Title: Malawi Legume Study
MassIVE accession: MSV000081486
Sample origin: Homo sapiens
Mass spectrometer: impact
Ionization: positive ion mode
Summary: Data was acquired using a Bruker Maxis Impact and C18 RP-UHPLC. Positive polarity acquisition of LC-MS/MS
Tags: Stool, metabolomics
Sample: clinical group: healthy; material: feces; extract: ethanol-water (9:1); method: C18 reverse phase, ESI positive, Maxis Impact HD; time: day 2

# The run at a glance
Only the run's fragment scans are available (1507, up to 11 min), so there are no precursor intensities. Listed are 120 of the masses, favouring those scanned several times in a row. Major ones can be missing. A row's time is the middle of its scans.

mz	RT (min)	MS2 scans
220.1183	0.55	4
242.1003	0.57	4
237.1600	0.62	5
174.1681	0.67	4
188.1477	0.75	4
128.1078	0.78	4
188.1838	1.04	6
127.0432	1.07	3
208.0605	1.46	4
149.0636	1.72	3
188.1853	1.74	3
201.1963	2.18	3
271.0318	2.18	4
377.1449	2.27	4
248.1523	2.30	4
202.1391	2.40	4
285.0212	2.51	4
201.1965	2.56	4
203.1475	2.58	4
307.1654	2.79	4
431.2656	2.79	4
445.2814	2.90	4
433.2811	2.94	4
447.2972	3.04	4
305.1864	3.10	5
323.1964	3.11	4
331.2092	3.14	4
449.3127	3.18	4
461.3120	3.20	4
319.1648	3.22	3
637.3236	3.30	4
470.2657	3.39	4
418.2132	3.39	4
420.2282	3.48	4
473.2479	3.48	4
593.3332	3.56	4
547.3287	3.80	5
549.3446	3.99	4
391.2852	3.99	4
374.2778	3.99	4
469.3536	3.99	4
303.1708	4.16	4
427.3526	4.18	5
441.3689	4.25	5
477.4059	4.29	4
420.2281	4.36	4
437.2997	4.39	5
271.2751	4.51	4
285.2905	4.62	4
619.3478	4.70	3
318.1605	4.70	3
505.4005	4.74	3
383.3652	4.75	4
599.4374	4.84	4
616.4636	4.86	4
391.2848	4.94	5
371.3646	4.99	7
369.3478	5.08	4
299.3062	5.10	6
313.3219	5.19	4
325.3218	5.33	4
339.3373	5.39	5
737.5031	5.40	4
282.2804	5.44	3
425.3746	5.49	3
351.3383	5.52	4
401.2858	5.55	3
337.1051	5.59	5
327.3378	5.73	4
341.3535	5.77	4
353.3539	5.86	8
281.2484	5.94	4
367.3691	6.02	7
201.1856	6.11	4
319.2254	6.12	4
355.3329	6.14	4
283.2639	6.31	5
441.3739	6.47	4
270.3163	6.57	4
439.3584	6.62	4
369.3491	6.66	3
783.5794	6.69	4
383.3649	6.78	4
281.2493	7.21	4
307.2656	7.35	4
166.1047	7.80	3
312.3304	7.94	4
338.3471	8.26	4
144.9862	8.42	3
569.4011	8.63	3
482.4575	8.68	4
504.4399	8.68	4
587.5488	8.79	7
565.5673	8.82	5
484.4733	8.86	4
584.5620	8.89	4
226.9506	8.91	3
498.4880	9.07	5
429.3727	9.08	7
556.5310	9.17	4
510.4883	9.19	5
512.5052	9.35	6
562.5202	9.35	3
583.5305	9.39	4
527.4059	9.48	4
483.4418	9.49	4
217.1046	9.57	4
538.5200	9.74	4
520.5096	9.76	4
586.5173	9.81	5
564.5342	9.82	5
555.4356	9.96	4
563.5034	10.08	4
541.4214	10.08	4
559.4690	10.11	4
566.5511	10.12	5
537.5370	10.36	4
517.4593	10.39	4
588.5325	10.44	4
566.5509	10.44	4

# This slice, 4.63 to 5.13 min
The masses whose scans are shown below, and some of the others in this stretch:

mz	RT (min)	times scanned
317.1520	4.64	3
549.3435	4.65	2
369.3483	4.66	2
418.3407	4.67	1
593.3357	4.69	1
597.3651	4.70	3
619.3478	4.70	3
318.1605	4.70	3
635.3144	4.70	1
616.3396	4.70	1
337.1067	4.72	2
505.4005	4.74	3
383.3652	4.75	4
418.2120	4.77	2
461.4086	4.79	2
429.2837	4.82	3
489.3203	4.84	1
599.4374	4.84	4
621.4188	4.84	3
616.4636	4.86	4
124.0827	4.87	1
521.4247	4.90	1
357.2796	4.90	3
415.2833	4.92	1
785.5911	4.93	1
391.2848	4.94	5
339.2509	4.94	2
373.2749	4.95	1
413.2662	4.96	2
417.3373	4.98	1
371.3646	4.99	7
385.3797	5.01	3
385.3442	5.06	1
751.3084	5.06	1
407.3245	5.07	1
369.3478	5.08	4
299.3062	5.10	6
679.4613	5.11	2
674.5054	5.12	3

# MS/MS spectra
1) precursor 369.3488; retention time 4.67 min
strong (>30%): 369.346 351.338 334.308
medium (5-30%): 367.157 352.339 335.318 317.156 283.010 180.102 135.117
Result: Tentative composition C22H45N2O2+. A better scan would help confirm this.

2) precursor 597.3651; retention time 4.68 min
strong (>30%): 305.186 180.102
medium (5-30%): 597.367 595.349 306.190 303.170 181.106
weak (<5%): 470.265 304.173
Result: Likely Stercobilinogen, CCC1C(=O)NC(Cc2[nH]c(Cc3[nH]c(CC4NC(=O)C(C)C4CC)c(C)c3CCC(=O)O)c(CCC(=O)O)c2C)C1C (C33H48N4O6, [M+H]+).
Chance of each structure for C33H48N4O6 [M+H]+: Stercobilinogen, CCC1C(=O)NC(Cc2[nH]c(Cc3[nH]c(CC4NC(=O)C(C)C4CC)c(C)c3CCC(=O)O)c(CCC(=O)O)c2C)C1C: 72%; something else: 28%
Assigned peaks: 180.102 C10H14NO2+; 303.170 C17H23N2O3+; 305.186 C17H25N2O3+; 597.367 C33H49N4O6+ precursor

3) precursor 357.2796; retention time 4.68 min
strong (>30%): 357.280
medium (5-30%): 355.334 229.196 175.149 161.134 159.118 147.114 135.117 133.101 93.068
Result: Ion formula C24H37O2+; adduct and structure open.

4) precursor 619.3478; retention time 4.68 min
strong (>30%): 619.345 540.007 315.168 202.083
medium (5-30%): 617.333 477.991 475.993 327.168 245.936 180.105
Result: Elutes with scan 2, and the two masses fit one molecule, C33H48N4O6, as [M+H]+ there and [M+Na]+ here. That would make the ion C33H48N4NaO6+.

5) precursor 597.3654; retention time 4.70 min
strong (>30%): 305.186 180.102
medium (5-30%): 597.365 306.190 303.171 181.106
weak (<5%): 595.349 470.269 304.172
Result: Likely Stercobilinogen, CCC1C(=O)NC(Cc2[nH]c(Cc3[nH]c(CC4NC(=O)C(C)C4CC)c(C)c3CCC(=O)O)c(CCC(=O)O)c2C)C1C (C33H48N4O6, [M+H]+).
Chance of each structure for C33H48N4O6 [M+H]+: Stercobilinogen, CCC1C(=O)NC(Cc2[nH]c(Cc3[nH]c(CC4NC(=O)C(C)C4CC)c(C)c3CCC(=O)O)c(CCC(=O)O)c2C)C1C: 72%; something else: 28%
Assigned peaks: 180.102 C10H14NO2+; 303.171 C17H23N2O3+; 305.186 C17H25N2O3+; 597.365 C33H49N4O6+ precursor

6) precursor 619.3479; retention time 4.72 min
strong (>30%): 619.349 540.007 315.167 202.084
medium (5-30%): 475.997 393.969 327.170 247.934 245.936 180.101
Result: Elutes with scan 2, and the two masses fit one molecule, C33H48N4O6, as [M+H]+ there and [M+Na]+ here. Likely Stercobilinogen, CCC1C(=O)NC(Cc2[nH]c(Cc3[nH]c(CC4NC(=O)C(C)C4CC)c(C)c3CCC(=O)O)c(CCC(=O)O)c2C)C1C (C33H48N4O6, [M+Na]+). Some main peaks are unassigned, so the spectrum may be mixed.

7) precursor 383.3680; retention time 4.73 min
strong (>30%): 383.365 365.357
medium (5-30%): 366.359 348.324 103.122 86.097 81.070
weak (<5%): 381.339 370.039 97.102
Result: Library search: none. Formula: undetermined. Neutral losses: H2O to 365.357. Fragments with one fitting formula: 103.122 C5H15N2+, 97.102 C7H13+, 86.097 C5H12N+, 81.070 C6H9+. Often a marker: 86.097 (leucine or isoleucine immonium); isomers are possible.

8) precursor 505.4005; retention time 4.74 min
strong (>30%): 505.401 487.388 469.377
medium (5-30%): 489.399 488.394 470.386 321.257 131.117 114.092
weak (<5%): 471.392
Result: Ion C30H53N2O4+, likely [M+H]+ of C30H52N2O4; structure open.
Chance of each structure for C30H52N2O4 [M+H]+: CC(=O)NCCCCNC(=O)CCC(C)C1CCC2C3CC(O)C4CC(O)CCC4(C)C3CCC12C (in silico): 8%; CC(CCC(=O)NCCCCCC(N)=O)C1CCC2C3C(O)CC4CC(O)CCC4(C)C3CCC12C: 7%; CC(=O)NCCCCNC(=O)CCC(C)C1CCC2C3CCC4CC(O)CCC4(C)C3CC(O)C12C (in silico): 6%; CC(CCC(=O)NCCN1CCCC1)C1CCC2C3C(O)CC4CC(O)CCC4(C)C3CC(O)C12C: 3%; something else: 76%
Assigned peaks: 114.092 C6H12NO+; 131.117 C6H15N2O+; 469.377 C30H49N2O2+ (loss of 2 H2O); 470.386 C30H50N2O2+•; 487.388 C30H51N2O3+ (loss of H2O); 505.401 C30H53N2O4+ precursor

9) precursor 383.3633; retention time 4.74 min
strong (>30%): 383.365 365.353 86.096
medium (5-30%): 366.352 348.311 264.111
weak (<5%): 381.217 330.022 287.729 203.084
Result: Tentative composition C23H47N2O2+.
Chance of each structure for C23H46N2O2 [M+H]+: N-[3-(dimethylamino)propyl]-12-hydroxyoctadec-9-enamide, CCCCCCC(O)CC=CCCCCCCCC(=O)NCCCN(C)C: 14%; something else: 86%
Assigned peaks: 86.096 C5H12N+; 365.353 C23H45N2O+ (loss of H2O); 383.365 C23H47N2O2+ precursor

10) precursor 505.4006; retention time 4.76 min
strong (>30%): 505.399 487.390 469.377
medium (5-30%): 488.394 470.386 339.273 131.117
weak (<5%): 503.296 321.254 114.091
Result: Ion C30H53N2O4+, likely [M+H]+ of C30H52N2O4; structure open.

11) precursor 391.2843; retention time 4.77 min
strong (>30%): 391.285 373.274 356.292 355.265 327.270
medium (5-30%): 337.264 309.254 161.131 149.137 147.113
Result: Ion formula C24H39O4+; adduct and structure open. Likely class: Steroids and steroid derivatives.
Chance of each structure for C24H38O4 [M+H]+: 12-Ketolithocholic acid, CC(CCC(=O)O)C1CCC2C3CCC4CC(O)CCC4(C)C3CC(=O)C12C: 7%; CC(CCC(=O)O)C1CCC2C3CCC4CCCCC4(C)C3C(=O)C(O)C12C: 4%; 3a,7k-chenodeoxy-cholic-acid, CC(CCC(=O)O)C1CCC2C3C(=O)CC4CC(O)CCC4(C)C3CCC12C: 4%; something else: 85%
Assigned peaks: 327.270 C23H35O+ (loss of CH2O2 + H2O); 355.265 C24H35O2+ (loss of 2 H2O); 373.274 C24H37O3+ (loss of H2O); 391.285 C24H39O4+ precursor

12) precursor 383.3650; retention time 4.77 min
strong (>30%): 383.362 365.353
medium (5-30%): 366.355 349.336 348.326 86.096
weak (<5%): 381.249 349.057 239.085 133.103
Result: Tentative composition C23H47N2O2+. A better scan would help confirm this.
Chance of each structure for C23H46N2O2 [M+H]+: N-[3-(dimethylamino)propyl]-12-hydroxyoctadec-9-enamide, CCCCCCC(O)CC=CCCCCCCCC(=O)NCCCN(C)C: 10%; something else: 90%
Assigned peaks: 86.096 C5H12N+; 348.326 C23H42NO+ (loss of H2O + NH3); 365.353 C23H45N2O+ (loss of H2O); 383.362 C23H47N2O2+ precursor

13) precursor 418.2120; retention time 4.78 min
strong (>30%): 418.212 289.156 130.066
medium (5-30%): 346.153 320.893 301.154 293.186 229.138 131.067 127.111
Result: Ion C25H28N3O3+, likely [M+H]+ of C25H27N3O3; structure open. A better scan would help confirm this.
Chance of each structure for C25H27N3O3 [M+H]+: OC1CCC(Cc2cc(-c3ccccc3)on2)OC1CNCc1c[nH]c2ccccc12: 28%; something else: 72%
Assigned peaks: 127.111 C8H15O+; 130.066 C9H8N+; 289.156 C16H21N2O3+; 301.154 C17H21N2O3+; 418.212 C25H28N3O3+ precursor

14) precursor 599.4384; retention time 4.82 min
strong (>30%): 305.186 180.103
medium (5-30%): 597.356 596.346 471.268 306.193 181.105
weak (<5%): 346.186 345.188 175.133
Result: Ion formula C30H63O11+; adduct and structure open. A better scan would help confirm this. Some main peaks are unassigned, so the spectrum may be mixed.

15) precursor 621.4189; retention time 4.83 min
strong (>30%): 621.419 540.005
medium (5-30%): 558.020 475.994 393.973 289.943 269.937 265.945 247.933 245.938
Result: Ion formula C30H62NaO11+; adduct and structure open. This ion alone may not settle the call. Some main peaks are unassigned, so the spectrum may be mixed.

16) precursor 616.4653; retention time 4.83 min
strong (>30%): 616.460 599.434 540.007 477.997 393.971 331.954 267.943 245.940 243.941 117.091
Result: Ion formula C30H66NO11+; adduct and structure open. A better scan would help confirm this. Some main peaks are unassigned, so the spectrum may be mixed.

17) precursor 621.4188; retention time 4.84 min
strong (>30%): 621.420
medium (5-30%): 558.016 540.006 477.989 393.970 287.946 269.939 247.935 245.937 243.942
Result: Ion formula C30H62NaO11+; adduct and structure open. This ion alone may not settle the call.

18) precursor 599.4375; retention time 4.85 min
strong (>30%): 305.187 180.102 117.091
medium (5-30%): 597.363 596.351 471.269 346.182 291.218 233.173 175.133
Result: Ion formula C30H63O11+; adduct and structure open. A better scan would help confirm this. Some main peaks are unassigned, so the spectrum may be mixed.

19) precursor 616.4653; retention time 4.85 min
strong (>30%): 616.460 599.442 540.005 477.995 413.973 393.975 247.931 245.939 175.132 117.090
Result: Ion formula C30H66NO11+; adduct and structure open. A better scan would help confirm this. Some main peaks are unassigned, so the spectrum may be mixed.

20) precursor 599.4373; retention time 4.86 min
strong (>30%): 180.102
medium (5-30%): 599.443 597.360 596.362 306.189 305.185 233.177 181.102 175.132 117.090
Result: Ion formula C30H63O11+; adduct and structure open. A better scan would help confirm this. Some main peaks are unassigned, so the spectrum may be mixed.

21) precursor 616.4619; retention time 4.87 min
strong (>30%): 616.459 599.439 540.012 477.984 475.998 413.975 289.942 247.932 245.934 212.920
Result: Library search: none. Formula: undetermined.

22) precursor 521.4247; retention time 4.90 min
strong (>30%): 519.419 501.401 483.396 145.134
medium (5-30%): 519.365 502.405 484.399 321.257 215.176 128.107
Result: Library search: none. Formula: undetermined. Fragments with one fitting formula: 128.107 C7H14NO+.

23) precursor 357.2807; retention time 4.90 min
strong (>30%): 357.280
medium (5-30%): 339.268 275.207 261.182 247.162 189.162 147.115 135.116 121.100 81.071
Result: Tentative composition C24H37O2+.

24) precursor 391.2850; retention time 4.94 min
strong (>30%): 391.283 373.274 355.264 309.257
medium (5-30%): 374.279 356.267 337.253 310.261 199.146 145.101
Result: C24H38O4, [M+H]+: 12-Ketolithocholic acid or an isomer (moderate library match). CC(CCC(=O)O)C1CCC2C3CCC4CC(O)CCC4(C)C3CC(=O)C12C.
Assigned peaks: 145.101 C11H13+; 309.257 C23H33+; 337.253 C24H33O+ (loss of 3 H2O); 355.264 C24H35O2+ (loss of 2 H2O); 373.274 C24H37O3+ (loss of H2O); 391.283 C24H39O4+ precursor

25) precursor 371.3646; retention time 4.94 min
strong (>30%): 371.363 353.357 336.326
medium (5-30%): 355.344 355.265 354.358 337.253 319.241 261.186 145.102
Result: Tentative composition C22H47N2O2+.

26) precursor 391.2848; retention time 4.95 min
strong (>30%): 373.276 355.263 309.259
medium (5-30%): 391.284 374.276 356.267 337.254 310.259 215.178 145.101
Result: Formula C24H38O4, ion [M+H]+. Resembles 12-Ketolithocholic acid (CC(CCC(=O)O)C1CCC2C3CCC4CC(O)CCC4(C)C3CC(=O)C12C) but not peak for peak; possibly an isomer.
Assigned peaks: 145.101 C11H13+; 309.259 C23H33+; 337.254 C24H33O+ (loss of 3 H2O); 355.263 C24H35O2+ (loss of 2 H2O); 373.276 C24H37O3+ (loss of H2O); 391.284 C24H39O4+ precursor

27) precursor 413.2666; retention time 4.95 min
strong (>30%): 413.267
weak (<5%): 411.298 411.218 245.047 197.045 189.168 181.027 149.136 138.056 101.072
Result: Comes out with scan 24, and the two masses fit one molecule, C24H38O4, as [M+H]+ there and [M+Na]+ here. The ion is then C24H38NaO4+.

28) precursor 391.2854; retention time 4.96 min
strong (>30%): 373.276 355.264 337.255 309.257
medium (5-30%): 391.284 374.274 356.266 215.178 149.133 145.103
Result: Formula C24H38O4, ion [M+H]+. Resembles 12-Ketolithocholic acid (CC(CCC(=O)O)C1CCC2C3CCC4CC(O)CCC4(C)C3CC(=O)C12C) but not peak for peak; possibly an isomer.
Assigned peaks: 149.133 C11H17+; 309.257 C23H33+; 337.255 C24H33O+ (loss of 3 H2O); 355.264 C24H35O2+ (loss of 2 H2O); 373.276 C24H37O3+ (loss of H2O); 391.284 C24H39O4+ precursor

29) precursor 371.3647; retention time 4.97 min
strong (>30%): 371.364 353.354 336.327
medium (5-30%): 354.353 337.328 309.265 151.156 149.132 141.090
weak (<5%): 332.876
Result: Tentative composition C22H47N2O2+.
Assigned peaks: 149.132 C11H17+; 336.327 C22H42NO+ (loss of H2O + NH3); 353.354 C22H45N2O+ (loss of H2O); 371.364 C22H47N2O2+ precursor

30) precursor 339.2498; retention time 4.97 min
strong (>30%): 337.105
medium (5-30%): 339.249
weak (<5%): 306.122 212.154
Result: Tentative composition C18H36NaO4+. A better scan would help confirm this. Some main peaks are unassigned, so the spectrum may be mixed.

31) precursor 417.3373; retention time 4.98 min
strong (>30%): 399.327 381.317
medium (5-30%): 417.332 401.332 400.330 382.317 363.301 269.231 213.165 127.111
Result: Ion formula C27H45O3+; adduct and structure open.
Chance of each structure: epoxy-7alpha-hydroxycholesterol, CC(CCC1OC1(C)C)C1CCC2C3C(O)C=C4CC(O)CCC4(C)C3CCC12C as [M+H]+: 21%; Calcitriol, C=C1C(=CC=C2CCCC3(C)C2CCC3C(C)CCCC(C)(C)O)CC(O)CC1O as [M+H]+: 15%; Secalciferol, C=C1CCC(O)CC1=CC=C1CCCC2(C)C1CCC2C(C)CCC(O)C(C)(C)O as [M+H]+: 8%; 5beta-Bufol, CC(CCCC(C)(O)CO)C1CCC2C3C(O)CC4CC(O)CCC4(C)C3CC(O)C12C as [M+H-2H2O]+: 3%; something else: 53%
Assigned peaks: 127.111 C8H15O+; 213.165 C16H21+; 381.317 C27H41O+ (loss of 2 H2O); 399.327 C27H43O2+ (loss of H2O); 417.332 C27H45O3+ precursor

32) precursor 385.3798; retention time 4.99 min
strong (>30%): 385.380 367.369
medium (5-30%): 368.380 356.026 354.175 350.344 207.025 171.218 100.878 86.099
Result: Tentative composition C23H49N2O2+.

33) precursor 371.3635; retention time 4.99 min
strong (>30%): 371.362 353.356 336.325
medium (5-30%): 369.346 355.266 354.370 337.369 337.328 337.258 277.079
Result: Tentative composition C22H47N2O2+.

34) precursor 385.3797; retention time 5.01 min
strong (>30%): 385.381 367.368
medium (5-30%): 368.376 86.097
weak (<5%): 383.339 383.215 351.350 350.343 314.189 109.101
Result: Tentative composition C23H49N2O2+.
Assigned peaks: 86.097 C5H12N+; 109.101 C8H13+; 350.343 C23H44NO+ (loss of H2O + NH3); 367.368 C23H47N2O+ (loss of H2O); 385.381 C23H49N2O2+ precursor

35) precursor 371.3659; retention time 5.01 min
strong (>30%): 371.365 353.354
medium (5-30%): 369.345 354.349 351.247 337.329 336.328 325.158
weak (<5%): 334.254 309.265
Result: Tentative composition C22H47N2O2+. A better scan would help confirm this.

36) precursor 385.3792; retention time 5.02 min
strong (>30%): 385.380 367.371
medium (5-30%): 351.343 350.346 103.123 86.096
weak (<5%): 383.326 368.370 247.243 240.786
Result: Ion C23H49N2O2+, likely [M+H]+ of C23H48N2O2; structure open.

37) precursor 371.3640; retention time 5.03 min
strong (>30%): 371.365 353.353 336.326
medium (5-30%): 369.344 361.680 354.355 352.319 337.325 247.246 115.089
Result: Tentative composition C22H47N2O2+.
Assigned peaks: 336.326 C22H42NO+ (loss of H2O + NH3); 353.353 C22H45N2O+ (loss of H2O); 371.365 C22H47N2O2+ precursor

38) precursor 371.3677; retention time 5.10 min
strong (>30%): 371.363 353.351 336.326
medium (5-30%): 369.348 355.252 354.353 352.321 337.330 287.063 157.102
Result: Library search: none. Formula: undetermined. Fragments with one fitting formula: 157.102 C12H13+.

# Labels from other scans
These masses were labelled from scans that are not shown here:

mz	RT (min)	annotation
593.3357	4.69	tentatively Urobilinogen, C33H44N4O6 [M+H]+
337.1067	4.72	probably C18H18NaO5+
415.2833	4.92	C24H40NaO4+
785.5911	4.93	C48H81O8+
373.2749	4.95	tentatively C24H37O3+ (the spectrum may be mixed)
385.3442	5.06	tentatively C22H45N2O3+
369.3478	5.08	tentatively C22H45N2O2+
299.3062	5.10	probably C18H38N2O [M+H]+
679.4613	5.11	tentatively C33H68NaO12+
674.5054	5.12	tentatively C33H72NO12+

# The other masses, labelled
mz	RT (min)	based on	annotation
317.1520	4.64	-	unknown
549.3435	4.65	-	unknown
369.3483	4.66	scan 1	tentatively C22H45N2O2+
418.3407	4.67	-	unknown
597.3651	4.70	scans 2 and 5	likely Stercobilinogen, C33H48N4O6 [M+H]+
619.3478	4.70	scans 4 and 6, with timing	probably [M+Na]+ of the molecule that gives 597.3651 (likely Stercobilinogen)
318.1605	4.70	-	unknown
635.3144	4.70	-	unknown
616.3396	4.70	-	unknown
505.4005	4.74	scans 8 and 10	probably C30H52N2O4 [M+H]+
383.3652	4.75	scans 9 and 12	tentatively C23H47N2O2+
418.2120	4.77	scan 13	probably C25H27N3O3 [M+H]+
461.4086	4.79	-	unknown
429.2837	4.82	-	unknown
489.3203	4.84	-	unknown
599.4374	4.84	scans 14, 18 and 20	probably C30H63O11+ (the spectrum may be mixed)
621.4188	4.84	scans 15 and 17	probably C30H62NaO11+ (the spectrum may be mixed)
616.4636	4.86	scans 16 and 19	probably C30H66NO11+ (the spectrum may be mixed)
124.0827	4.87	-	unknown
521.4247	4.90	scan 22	unknown
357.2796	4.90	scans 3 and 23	probably C24H37O2+
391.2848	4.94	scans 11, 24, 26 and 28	tentatively 12-Ketolithocholic acid or an isomer, C24H38O4 [M+H]+
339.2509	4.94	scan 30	tentatively C18H36NaO4+ (the spectrum may be mixed)
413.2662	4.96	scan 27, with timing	probably [M+Na]+ of the molecule that gives 391.2848 (tentatively 12-Ketolithocholic acid or an isomer)
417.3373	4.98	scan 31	C27H45O3+
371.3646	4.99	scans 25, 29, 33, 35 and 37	tentatively C22H47N2O2+
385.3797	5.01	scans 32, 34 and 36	probably C23H48N2O2 [M+H]+
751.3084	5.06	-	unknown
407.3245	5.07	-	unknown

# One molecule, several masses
- At 4.70 min, 2 masses probably come from one molecule, likely Stercobilinogen (C33H48N4O6): 597.3651 [M+H]+ and 619.3478 [M+Na]+.
- At 4.94 min, 2 masses probably come from one molecule, tentatively 12-Ketolithocholic acid or an isomer (C24H38O4): 391.2848 [M+H]+ and 413.2662 [M+Na]+.